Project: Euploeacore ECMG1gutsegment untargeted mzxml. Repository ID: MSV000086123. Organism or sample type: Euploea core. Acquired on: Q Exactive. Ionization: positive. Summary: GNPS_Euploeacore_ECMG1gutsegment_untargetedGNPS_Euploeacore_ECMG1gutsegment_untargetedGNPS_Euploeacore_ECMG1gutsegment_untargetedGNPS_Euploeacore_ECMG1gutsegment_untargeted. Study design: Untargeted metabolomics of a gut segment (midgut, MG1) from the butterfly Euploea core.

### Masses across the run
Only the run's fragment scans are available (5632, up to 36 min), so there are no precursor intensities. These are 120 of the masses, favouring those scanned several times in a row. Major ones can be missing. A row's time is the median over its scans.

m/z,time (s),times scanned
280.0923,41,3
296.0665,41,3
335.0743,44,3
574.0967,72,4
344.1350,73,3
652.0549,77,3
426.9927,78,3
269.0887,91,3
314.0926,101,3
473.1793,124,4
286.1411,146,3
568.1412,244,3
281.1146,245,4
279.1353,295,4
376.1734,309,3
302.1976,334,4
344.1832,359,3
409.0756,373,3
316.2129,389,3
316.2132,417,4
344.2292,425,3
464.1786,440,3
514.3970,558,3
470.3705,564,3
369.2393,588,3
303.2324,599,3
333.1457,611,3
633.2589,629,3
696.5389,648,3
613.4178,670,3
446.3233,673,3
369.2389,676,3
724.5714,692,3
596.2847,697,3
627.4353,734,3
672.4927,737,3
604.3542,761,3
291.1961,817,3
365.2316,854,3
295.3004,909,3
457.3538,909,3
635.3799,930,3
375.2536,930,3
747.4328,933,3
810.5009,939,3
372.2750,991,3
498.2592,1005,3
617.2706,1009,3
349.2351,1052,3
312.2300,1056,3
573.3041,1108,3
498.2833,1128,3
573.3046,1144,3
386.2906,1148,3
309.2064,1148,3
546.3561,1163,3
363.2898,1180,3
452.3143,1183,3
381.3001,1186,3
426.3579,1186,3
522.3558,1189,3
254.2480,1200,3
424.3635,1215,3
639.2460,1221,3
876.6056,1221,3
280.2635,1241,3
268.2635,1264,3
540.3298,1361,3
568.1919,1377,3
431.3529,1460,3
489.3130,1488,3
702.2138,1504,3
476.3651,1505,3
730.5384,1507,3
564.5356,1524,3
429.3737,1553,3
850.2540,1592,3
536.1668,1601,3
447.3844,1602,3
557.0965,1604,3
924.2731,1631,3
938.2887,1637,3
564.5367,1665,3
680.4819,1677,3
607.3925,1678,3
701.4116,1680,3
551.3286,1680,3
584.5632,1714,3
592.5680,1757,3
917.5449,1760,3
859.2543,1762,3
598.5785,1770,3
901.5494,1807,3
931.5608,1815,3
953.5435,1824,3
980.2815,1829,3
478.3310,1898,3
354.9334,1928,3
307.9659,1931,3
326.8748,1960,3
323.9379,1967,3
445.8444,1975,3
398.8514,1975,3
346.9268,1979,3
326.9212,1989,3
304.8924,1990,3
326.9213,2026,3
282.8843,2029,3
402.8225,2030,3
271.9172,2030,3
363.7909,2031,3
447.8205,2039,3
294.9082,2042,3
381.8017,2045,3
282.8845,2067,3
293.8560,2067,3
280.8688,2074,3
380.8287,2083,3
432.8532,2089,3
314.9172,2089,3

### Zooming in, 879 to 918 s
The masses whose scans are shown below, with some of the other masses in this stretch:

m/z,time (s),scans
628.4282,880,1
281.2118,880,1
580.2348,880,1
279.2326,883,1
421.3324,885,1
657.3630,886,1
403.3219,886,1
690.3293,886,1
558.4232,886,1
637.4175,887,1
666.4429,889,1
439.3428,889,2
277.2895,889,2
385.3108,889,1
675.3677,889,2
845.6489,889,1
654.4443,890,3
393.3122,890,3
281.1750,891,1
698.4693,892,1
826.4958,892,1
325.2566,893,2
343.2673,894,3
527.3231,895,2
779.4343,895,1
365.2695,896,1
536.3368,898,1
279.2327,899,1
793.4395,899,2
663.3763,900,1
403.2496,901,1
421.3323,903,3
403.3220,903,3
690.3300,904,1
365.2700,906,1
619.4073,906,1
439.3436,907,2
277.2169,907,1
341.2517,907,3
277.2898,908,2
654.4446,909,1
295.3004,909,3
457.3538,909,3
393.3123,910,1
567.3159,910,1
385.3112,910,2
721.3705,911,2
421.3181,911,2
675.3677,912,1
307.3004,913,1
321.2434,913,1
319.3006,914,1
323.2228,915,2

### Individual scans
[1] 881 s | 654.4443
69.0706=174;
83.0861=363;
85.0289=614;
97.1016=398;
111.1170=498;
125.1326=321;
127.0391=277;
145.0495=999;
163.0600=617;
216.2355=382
Likely formula C32H60O12 ([M+NH4]+, ion C32H64NO12+).
Peak formulas, by exact mass: m/z 69.0706 C5H9+; m/z 83.0861 C6H11+; m/z 85.0289 C4H5O2+; m/z 97.1016 C7H13+; m/z 111.1170 C8H15+; m/z 125.1326 C9H17+; m/z 127.0391 C6H7O3+; m/z 145.0495 C6H9O4+; m/z 163.0600 C6H11O5+

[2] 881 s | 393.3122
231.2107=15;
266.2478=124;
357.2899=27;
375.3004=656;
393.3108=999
Ion formula C23H41N2O3+; adduct and structure open.
Peak formulas, by exact mass: m/z 266.2478 C17H32NO+ loss of C6H9NO2; m/z 357.2899 C23H37N2O+ loss of 2 H2O; m/z 375.3004 C23H39N2O2+ loss of H2O; m/z 393.3108 precursor

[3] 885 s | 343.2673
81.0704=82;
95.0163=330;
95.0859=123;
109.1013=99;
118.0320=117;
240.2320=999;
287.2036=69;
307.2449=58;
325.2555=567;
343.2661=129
Likely formula C20H38O2S ([M+H]+, ion C20H39O2S+).

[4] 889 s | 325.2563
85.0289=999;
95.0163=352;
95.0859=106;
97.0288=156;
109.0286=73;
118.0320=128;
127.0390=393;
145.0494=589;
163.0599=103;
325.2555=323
Low-mass fragments fit 109.0286 C6H5O2+, 97.0288 C5H5O2+, 95.0859 C7H11+, 85.0289 C4H5O2+.

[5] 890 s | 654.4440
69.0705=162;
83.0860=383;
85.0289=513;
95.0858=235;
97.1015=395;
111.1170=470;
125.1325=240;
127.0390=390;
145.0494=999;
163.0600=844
Likely formula C32H60O12 ([M+NH4]+, ion C32H64NO12+).
Peak formulas, by exact mass: m/z 69.0705 C5H9+; m/z 83.0860 C6H11+; m/z 85.0289 C4H5O2+; m/z 95.0858 C7H11+; m/z 97.1015 C7H13+; m/z 111.1170 C8H15+; m/z 125.1325 C9H17+; m/z 127.0390 C6H7O3+; m/z 145.0494 C6H9O4+; m/z 163.0600 C6H11O5+

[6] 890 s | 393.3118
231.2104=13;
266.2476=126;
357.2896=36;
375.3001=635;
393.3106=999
Ion formula C23H41N2O3+; adduct and structure open.
Peak formulas, by exact mass: m/z 266.2476 C17H32NO+ loss of C6H9NO2; m/z 357.2896 C23H37N2O+ loss of 2 H2O; m/z 375.3001 C23H39N2O2+ loss of H2O; m/z 393.3106 precursor

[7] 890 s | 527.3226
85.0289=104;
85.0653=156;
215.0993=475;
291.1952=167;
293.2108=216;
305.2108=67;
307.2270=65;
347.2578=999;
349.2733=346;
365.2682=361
Ion formula probably C28H47O9+.
Peak formulas, by exact mass: m/z 85.0289 C4H5O2+; m/z 85.0653 C5H9O+; m/z 291.1952 C18H27O3+; m/z 293.2108 C18H29O3+; m/z 305.2108 C19H29O3+; m/z 307.2270 C19H31O3+; m/z 347.2578 C22H35O3+ loss of C6H12O6; m/z 349.2733 C22H37O3+ loss of C6H10O6; m/z 365.2682 C22H37O4+ loss of C6H10O5

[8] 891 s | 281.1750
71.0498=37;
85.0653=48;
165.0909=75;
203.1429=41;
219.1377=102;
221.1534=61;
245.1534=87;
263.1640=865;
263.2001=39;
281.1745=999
Likely formula C16H24O4 ([M+H]+, ion C16H25O4+).
Possible structures for C16H24O4 [M+H]+ (probability): CC1CCCC=CC2CC(O)CC2C(O)C=CC(=O)O1: 0.46; something else: 0.54
Peak formulas, by exact mass: m/z 71.0498 C4H7O+; m/z 85.0653 C5H9O+ loss of C11H16O3; m/z 165.0909 C10H13O2+ loss of C6H12O2; m/z 203.1429 C14H19O+ loss of C2H6O3; m/z 219.1377 C14H19O2+ loss of C2H6O2; m/z 221.1534 C14H21O2+ loss of C2H4O2; m/z 245.1534 C16H21O2+ loss of 2 H2O; m/z 263.1640 C16H23O3+ loss of H2O; m/z 281.1745 precursor

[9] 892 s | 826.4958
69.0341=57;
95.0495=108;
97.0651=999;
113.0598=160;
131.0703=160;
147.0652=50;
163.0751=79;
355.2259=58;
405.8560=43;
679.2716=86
[M+NH4]+ of C43H68O14; a weak lead is COC1CC(OC2C(C)OC(OC3CCC4(C)C(CCC5C4CC(O)C4(C)C(C6=CC(=O)OC6)CCC54O)C3)CC2OC)OC(C)C1OC1CC(O)C(O)C(C)O1 or something close to it.
Peak formulas, by exact mass: m/z 69.0341 C4H5O+; m/z 95.0495 C6H7O+; m/z 97.0651 C6H9O+; m/z 113.0598 C6H9O2+; m/z 131.0703 C6H11O3+; m/z 147.0652 C6H11O4+; m/z 163.0751 C10H11O2+; m/z 355.2259 C23H31O3+

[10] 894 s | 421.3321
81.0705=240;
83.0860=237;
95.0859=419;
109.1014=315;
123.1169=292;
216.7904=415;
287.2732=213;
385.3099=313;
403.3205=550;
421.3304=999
Ion formula C26H45O4+; adduct and structure open.
Peak formulas, by exact mass: m/z 81.0705 C6H9+; m/z 83.0860 C6H11+; m/z 95.0859 C7H11+; m/z 109.1014 C8H13+; m/z 123.1169 C9H15+; m/z 287.2732 C21H35+ loss of C5H10O4; m/z 385.3099 C26H41O2+ loss of 2 H2O; m/z 403.3205 C26H43O3+ loss of H2O; m/z 421.3304 precursor

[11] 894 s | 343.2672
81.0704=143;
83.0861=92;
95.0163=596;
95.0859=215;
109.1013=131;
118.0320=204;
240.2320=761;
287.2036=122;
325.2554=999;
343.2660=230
Likely formula C20H38O2S ([M+H]+, ion C20H39O2S+).
Possible structures for C20H38O2S [M+H]+ (probability): CCCCCC=CCC=CCCCCCCCCS(=O)CCO (in silico): 0.18; something else: 0.82
Peak formulas, by exact mass: m/z 81.0704 C6H9+; m/z 83.0861 C6H11+; m/z 95.0163 C2H7O2S+; m/z 95.0859 C7H11+; m/z 109.1013 C8H13+; m/z 287.2036 C16H31O2S+ loss of C4H8; m/z 325.2554 C20H37OS+ loss of H2O; m/z 343.2660 precursor

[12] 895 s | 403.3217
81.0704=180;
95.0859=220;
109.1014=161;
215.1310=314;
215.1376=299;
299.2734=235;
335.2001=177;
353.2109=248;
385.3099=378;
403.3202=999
Ion formula C26H43O3+; adduct and structure open.
Peak formulas, by exact mass: m/z 81.0704 C6H9+; m/z 95.0859 C7H11+; m/z 109.1014 C8H13+; m/z 299.2734 C22H35+ loss of C4H8O3; m/z 385.3099 C26H41O2+ loss of H2O; m/z 403.3202 precursor

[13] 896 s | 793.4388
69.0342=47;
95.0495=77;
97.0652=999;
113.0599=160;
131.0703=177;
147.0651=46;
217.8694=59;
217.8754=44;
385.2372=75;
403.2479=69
Ion formula probably C42H65O14+.
Possible structures for C42H64O14 [M+H]+ (probability): CC1OC(OC2C(O)CC(OC3C(O)CC(OC4CCC5(C)C(CCC6C5CCC5(C)C(c7ccc(=O)oc7)C(O)CC65O)C4)OC3C)OC2C)CC(O)C1O (in silico): 0.11; something else: 0.89
Peak formulas, by exact mass: m/z 69.0342 C4H5O+; m/z 95.0495 C6H7O+; m/z 97.0652 C6H9O+; m/z 113.0599 C6H9O2+; m/z 131.0703 C6H11O3+; m/z 147.0651 C6H11O4+; m/z 385.2372 C24H33O4+; m/z 403.2479 C24H35O5+

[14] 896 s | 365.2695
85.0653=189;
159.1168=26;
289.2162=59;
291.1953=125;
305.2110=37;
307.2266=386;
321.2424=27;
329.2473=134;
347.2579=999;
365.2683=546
Ion formula C22H37O4+; adduct and structure open.
Peak formulas, by exact mass: m/z 85.0653 C5H9O+; m/z 289.2162 C19H29O2+ loss of C3H8O2; m/z 291.1953 C18H27O3+ loss of C4H10O; m/z 307.2266 C19H31O3+ loss of C3H6O; m/z 329.2473 C22H33O2+ loss of 2 H2O; m/z 347.2579 C22H35O3+ loss of H2O; m/z 365.2683 precursor

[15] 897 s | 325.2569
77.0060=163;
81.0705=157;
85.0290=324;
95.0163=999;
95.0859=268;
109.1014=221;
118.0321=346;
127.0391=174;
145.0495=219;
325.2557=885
Low-mass fragments fit 109.1014 C8H13+, 95.0859 C7H11+, 85.0290 C4H5O2+, 81.0705 C6H9+.

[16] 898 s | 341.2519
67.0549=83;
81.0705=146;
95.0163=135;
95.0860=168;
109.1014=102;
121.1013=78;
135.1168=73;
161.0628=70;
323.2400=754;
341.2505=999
Low-mass fragments fit 135.1168 C10H15+, 121.1013 C9H13+, 109.1014 C8H13+, 95.0860 C7H11+, 81.0705 C6H9+, 67.0549 C5H7+. Formula candidates: C20H37O2S+ 0.18.

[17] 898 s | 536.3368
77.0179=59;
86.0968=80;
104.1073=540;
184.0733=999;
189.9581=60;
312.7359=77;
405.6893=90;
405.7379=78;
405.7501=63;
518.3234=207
Formula candidates: C26H51NO8P+ 0.81. If right, neutral C26H50NO8P, [M+H]+. If C26H51NO8P+: peaks explained: 518.3234 C26H49NO7P+, 184.0733 C5H15NO4P+, 104.1073 C5H14NO+, 86.0968 C5H12N+.

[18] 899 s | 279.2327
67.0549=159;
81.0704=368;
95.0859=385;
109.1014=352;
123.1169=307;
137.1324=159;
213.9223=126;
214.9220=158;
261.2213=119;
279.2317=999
Likely the lipid FA 18:3 (C18H30O2, [M+H]+).
Peak formulas, by exact mass: m/z 67.0549 C5H7+; m/z 81.0704 C6H9+ loss of C12H22O2; m/z 95.0859 C7H11+ loss of C11H20O2; m/z 109.1014 C8H13+ loss of C10H18O2; m/z 123.1169 C9H15+ loss of C9H16O2; m/z 137.1324 C10H17+ loss of C8H14O2; m/z 261.2213 C18H29O+ loss of H2O; m/z 279.2317 precursor

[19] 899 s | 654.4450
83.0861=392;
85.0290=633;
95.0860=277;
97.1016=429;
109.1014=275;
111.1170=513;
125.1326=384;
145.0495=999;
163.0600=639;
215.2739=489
Likely formula C32H60O12 ([M+NH4]+, ion C32H64NO12+).
Peak formulas, by exact mass: m/z 83.0861 C6H11+; m/z 85.0290 C4H5O2+; m/z 95.0860 C7H11+; m/z 97.1016 C7H13+; m/z 109.1014 C8H13+; m/z 111.1170 C8H15+; m/z 125.1326 C9H17+; m/z 145.0495 C6H9O4+; m/z 163.0600 C6H11O5+

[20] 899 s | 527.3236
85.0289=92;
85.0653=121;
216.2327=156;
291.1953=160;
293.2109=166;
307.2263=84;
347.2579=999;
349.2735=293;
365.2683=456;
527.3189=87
Ion formula probably C28H47O9+.
Peak formulas, by exact mass: m/z 85.0289 C4H5O2+; m/z 85.0653 C5H9O+; m/z 291.1953 C18H27O3+; m/z 293.2109 C18H29O3+; m/z 307.2263 C19H31O3+; m/z 347.2579 C22H35O3+ loss of C6H12O6; m/z 349.2735 C22H37O3+ loss of C6H10O6; m/z 365.2683 C22H37O4+ loss of C6H10O5; m/z 527.3189 precursor

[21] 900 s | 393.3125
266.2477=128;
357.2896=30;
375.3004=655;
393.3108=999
Ion formula C23H41N2O3+; adduct and structure open.
Peak formulas, by exact mass: m/z 266.2477 C17H32NO+ loss of C6H9NO2; m/z 357.2896 C23H37N2O+ loss of 2 H2O; m/z 375.3004 C23H39N2O2+ loss of H2O; m/z 393.3108 precursor

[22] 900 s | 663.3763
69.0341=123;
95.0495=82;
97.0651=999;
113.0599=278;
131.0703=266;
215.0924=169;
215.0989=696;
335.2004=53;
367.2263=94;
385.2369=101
Low-mass fragments fit 113.0599 C6H9O2+, 97.0651 C6H9O+, 95.0495 C6H7O+, 69.0341 C4H5O+. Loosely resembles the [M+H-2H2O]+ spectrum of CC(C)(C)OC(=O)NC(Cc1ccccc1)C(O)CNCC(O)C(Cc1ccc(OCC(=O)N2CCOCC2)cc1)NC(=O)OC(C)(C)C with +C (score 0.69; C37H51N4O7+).

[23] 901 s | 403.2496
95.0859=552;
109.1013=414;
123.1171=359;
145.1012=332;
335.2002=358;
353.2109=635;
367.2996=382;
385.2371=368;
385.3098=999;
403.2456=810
Ion formula probably C24H35O5+.
Peak formulas, by exact mass: m/z 95.0859 C7H11+; m/z 109.1013 C8H13+; m/z 123.1171 C9H15+; m/z 145.1012 C11H13+; m/z 335.2002 C23H27O2+; m/z 353.2109 C23H29O3+; m/z 385.2371 C24H33O4+ loss of H2O; m/z 403.2456 precursor

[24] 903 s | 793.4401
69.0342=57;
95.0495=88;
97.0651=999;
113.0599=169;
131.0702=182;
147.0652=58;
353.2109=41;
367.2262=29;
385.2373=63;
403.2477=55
Ion formula probably C42H65O14+. Likely class: Steroids and steroid derivatives.
Possible structures for C42H64O14 [M+H]+ (probability): CC1OC(OC2C(O)CC(OC3C(O)CC(OC4CCC5(C)C(CCC6C5CCC5(C)C(c7ccc(=O)oc7)C(O)CC65O)C4)OC3C)OC2C)CC(O)C1O (in silico): 0.11; something else: 0.89
Peak formulas, by exact mass: m/z 69.0342 C4H5O+; m/z 95.0495 C6H7O+; m/z 97.0651 C6H9O+; m/z 113.0599 C6H9O2+; m/z 131.0702 C6H11O3+; m/z 147.0652 C6H11O4+; m/z 353.2109 C23H29O3+; m/z 385.2373 C24H33O4+; m/z 403.2477 C24H35O5+

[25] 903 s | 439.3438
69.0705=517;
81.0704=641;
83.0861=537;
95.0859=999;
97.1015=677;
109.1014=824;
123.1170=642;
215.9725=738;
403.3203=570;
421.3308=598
Ion formula probably C26H47O5+. Another ion of the same compound would help confirm this.
Peak formulas, by exact mass: m/z 69.0705 C5H9+; m/z 81.0704 C6H9+; m/z 83.0861 C6H11+; m/z 95.0859 C7H11+; m/z 97.1015 C7H13+; m/z 109.1014 C8H13+; m/z 123.1170 C9H15+; m/z 403.3203 C26H43O3+ loss of 2 H2O; m/z 421.3308 C26H45O4+ loss of H2O

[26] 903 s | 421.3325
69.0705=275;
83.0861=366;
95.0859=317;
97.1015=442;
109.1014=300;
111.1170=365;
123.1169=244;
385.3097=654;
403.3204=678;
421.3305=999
Ion formula C26H45O4+; adduct and structure open.
Peak formulas, by exact mass: m/z 69.0705 C5H9+; m/z 83.0861 C6H11+; m/z 95.0859 C7H11+; m/z 97.1015 C7H13+; m/z 109.1014 C8H13+; m/z 111.1170 C8H15+; m/z 123.1169 C9H15+; m/z 385.3097 C26H41O2+ loss of 2 H2O; m/z 403.3204 C26H43O3+ loss of H2O; m/z 421.3305 precursor

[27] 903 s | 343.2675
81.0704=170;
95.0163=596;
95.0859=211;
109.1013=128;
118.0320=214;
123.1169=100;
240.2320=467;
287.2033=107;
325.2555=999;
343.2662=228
Likely formula C20H38O2S ([M+H]+, ion C20H39O2S+).
Possible structures for C20H38O2S [M+H]+ (probability): CCCCCC=CCC=CCCCCCCCCS(=O)CCO (in silico): 0.18; something else: 0.82
Peak formulas, by exact mass: m/z 81.0704 C6H9+; m/z 95.0163 C2H7O2S+; m/z 95.0859 C7H11+; m/z 109.1013 C8H13+; m/z 123.1169 C9H15+; m/z 287.2033 C16H31O2S+ loss of C4H8; m/z 325.2555 C20H37OS+ loss of H2O; m/z 343.2662 precursor

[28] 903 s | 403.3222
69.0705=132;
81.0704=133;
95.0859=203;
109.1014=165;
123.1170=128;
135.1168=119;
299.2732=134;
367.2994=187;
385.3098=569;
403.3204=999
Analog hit: cholestan-6-oxo-3,5-diol (LMST01010126) | CC(C)CCCC(C)C1CCC2C3CC(=O)C4(O)CC(O)CCC4(C)C3CCC12C | [M+H-H2O]+ | delta +1.9793 | +O -CH2. Ion formula C26H43O3+. The formula is firmer than the structure.
Peak formulas, by exact mass: m/z 69.0705 C5H9+; m/z 81.0704 C6H9+; m/z 95.0859 C7H11+; m/z 109.1014 C8H13+; m/z 123.1170 C9H15+; m/z 135.1168 C10H15+; m/z 367.2994 C26H39O+ loss of 2 H2O; m/z 385.3098 C26H41O2+ loss of H2O; m/z 403.3204 precursor

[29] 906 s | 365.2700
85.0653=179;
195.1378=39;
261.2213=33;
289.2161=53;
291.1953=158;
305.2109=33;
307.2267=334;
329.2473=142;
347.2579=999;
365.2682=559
Ion formula C22H37O4+; adduct and structure open.
Peak formulas, by exact mass: m/z 85.0653 C5H9O+; m/z 289.2161 C19H29O2+ loss of C3H8O2; m/z 291.1953 C18H27O3+ loss of C4H10O; m/z 307.2267 C19H31O3+ loss of C3H6O; m/z 329.2473 C22H33O2+ loss of 2 H2O; m/z 347.2579 C22H35O3+ loss of H2O; m/z 365.2682 precursor

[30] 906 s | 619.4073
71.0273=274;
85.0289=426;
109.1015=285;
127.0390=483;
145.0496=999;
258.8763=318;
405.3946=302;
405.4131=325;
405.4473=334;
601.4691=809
Low-mass fragments fit 109.1015 C8H13+, 85.0289 C4H5O2+.

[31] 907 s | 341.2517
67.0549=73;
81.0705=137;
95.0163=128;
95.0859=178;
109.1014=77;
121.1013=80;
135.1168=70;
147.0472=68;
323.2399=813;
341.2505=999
Formula candidates: C20H37O2S+ 0.51. If C20H37O2S+: fragment formulas: 323.2399 C20H35OS+, 147.0472 C6H11O2S+, 135.1168 C10H15+, 121.1013 C9H13+, 109.1014 C8H13+, 95.0859 C7H11+, 95.0163 C2H7O2S+, 81.0705 C6H9+, 67.0549 C5H7+.

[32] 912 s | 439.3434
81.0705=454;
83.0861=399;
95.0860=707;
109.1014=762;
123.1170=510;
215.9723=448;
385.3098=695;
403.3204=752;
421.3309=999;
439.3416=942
Ion formula probably C26H47O5+.
Peak formulas, by exact mass: m/z 81.0705 C6H9+; m/z 83.0861 C6H11+; m/z 95.0860 C7H11+; m/z 109.1014 C8H13+; m/z 123.1170 C9H15+; m/z 385.3098 C26H41O2+ loss of 3 H2O; m/z 403.3204 C26H43O3+ loss of 2 H2O; m/z 421.3309 C26H45O4+ loss of H2O; m/z 439.3416 precursor

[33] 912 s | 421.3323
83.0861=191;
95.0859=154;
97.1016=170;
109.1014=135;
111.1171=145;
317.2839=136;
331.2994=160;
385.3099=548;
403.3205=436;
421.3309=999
Ion formula C26H45O4+; adduct and structure open.
Peak formulas, by exact mass: m/z 83.0861 C6H11+; m/z 95.0859 C7H11+; m/z 97.1016 C7H13+; m/z 109.1014 C8H13+; m/z 111.1171 C8H15+; m/z 317.2839 C22H37O+ loss of C4H8O3; m/z 331.2994 C23H39O+ loss of C3H6O3; m/z 385.3099 C26H41O2+ loss of 2 H2O; m/z 403.3205 C26H43O3+ loss of H2O; m/z 421.3309 precursor

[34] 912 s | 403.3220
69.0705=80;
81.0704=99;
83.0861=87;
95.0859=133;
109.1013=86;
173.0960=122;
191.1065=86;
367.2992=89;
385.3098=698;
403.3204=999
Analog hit: cholestan-6-oxo-3,5-diol (LMST01010126) | CC(C)CCCC(C)C1CCC2C3CC(=O)C4(O)CC(O)CCC4(C)C3CCC12C | [M+H-H2O]+ | delta +1.9793 | +O -CH2. Ion formula C26H43O3+. The link is tentative.
Peak formulas, by exact mass: m/z 69.0705 C5H9+; m/z 81.0704 C6H9+; m/z 83.0861 C6H11+; m/z 95.0859 C7H11+; m/z 109.1013 C8H13+; m/z 173.0960 C12H13O+; m/z 191.1065 C12H15O2+; m/z 367.2992 C26H39O+ loss of 2 H2O; m/z 385.3098 C26H41O2+ loss of H2O; m/z 403.3204 precursor

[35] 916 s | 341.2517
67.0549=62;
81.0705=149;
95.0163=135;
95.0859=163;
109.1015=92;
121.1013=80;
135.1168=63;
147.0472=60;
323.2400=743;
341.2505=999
Low-mass fragments fit 135.1168 C10H15+, 121.1013 C9H13+, 109.1015 C8H13+, 95.0859 C7H11+, 81.0705 C6H9+, 67.0549 C5H7+. Formula candidates: C20H37O2S+ 0.24.

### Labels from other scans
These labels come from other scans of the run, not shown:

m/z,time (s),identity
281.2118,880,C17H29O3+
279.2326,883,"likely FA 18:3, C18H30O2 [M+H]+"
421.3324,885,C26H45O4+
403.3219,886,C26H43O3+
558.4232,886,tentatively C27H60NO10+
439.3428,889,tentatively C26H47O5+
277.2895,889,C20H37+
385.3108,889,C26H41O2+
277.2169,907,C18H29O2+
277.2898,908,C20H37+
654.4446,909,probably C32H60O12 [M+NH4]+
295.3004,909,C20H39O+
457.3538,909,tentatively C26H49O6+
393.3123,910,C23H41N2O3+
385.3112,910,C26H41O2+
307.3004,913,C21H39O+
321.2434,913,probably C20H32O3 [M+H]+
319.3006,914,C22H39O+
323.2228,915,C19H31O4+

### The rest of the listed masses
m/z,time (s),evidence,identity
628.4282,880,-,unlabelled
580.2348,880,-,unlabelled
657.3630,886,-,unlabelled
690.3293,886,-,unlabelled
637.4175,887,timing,probably [M+H]+ of the molecule that gives 654.4443 (C32H60O12)
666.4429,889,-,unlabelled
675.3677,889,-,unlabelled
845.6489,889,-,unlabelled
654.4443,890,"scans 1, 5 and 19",probably C32H60O12 [M+NH4]+
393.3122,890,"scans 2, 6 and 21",C23H41N2O3+
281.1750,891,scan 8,probably C16H24O4 [M+H]+
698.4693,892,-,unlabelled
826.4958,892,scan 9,"tentatively COC1CC(OC2C(C)OC(OC3CCC4(C)C(CCC5C4CC(O)C4(C)C(C6=CC(=O)OC6)CCC54O)C3)CC2OC)OC(C)C1OC1CC(O)C(O)C(C)O1 or an isomer, C43H68O14 [M+NH4]+"
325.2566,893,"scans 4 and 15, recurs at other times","unlabelled (perhaps background, or a peak's tail)"
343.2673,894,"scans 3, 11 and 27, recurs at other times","probably C20H38O2S [M+H]+ (perhaps background, or a peak's tail)"
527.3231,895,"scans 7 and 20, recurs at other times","tentatively C28H47O9+ (perhaps background, or a peak's tail)"
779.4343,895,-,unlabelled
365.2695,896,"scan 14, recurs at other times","C22H37O4+ (perhaps background, or a peak's tail)"
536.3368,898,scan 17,unlabelled
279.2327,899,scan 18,"likely FA 18:3, C18H30O2 [M+H]+"
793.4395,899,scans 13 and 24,tentatively C42H65O14+
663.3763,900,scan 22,unlabelled
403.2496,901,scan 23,tentatively C24H35O5+
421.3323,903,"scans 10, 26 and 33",C26H45O4+
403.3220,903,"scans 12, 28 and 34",C26H43O3+
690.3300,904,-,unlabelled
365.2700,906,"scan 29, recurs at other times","C22H37O4+ (perhaps background, or a peak's tail)"
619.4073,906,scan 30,unlabelled
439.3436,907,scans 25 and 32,tentatively C26H47O5+
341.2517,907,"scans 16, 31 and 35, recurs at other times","unlabelled (perhaps background, or a peak's tail)"
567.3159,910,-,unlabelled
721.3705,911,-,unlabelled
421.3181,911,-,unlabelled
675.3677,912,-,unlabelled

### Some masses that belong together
- At 890 s, 2 masses probably come from one molecule, C32H60O12: 654.4443 [M+NH4]+ and 637.4175 [M+H]+.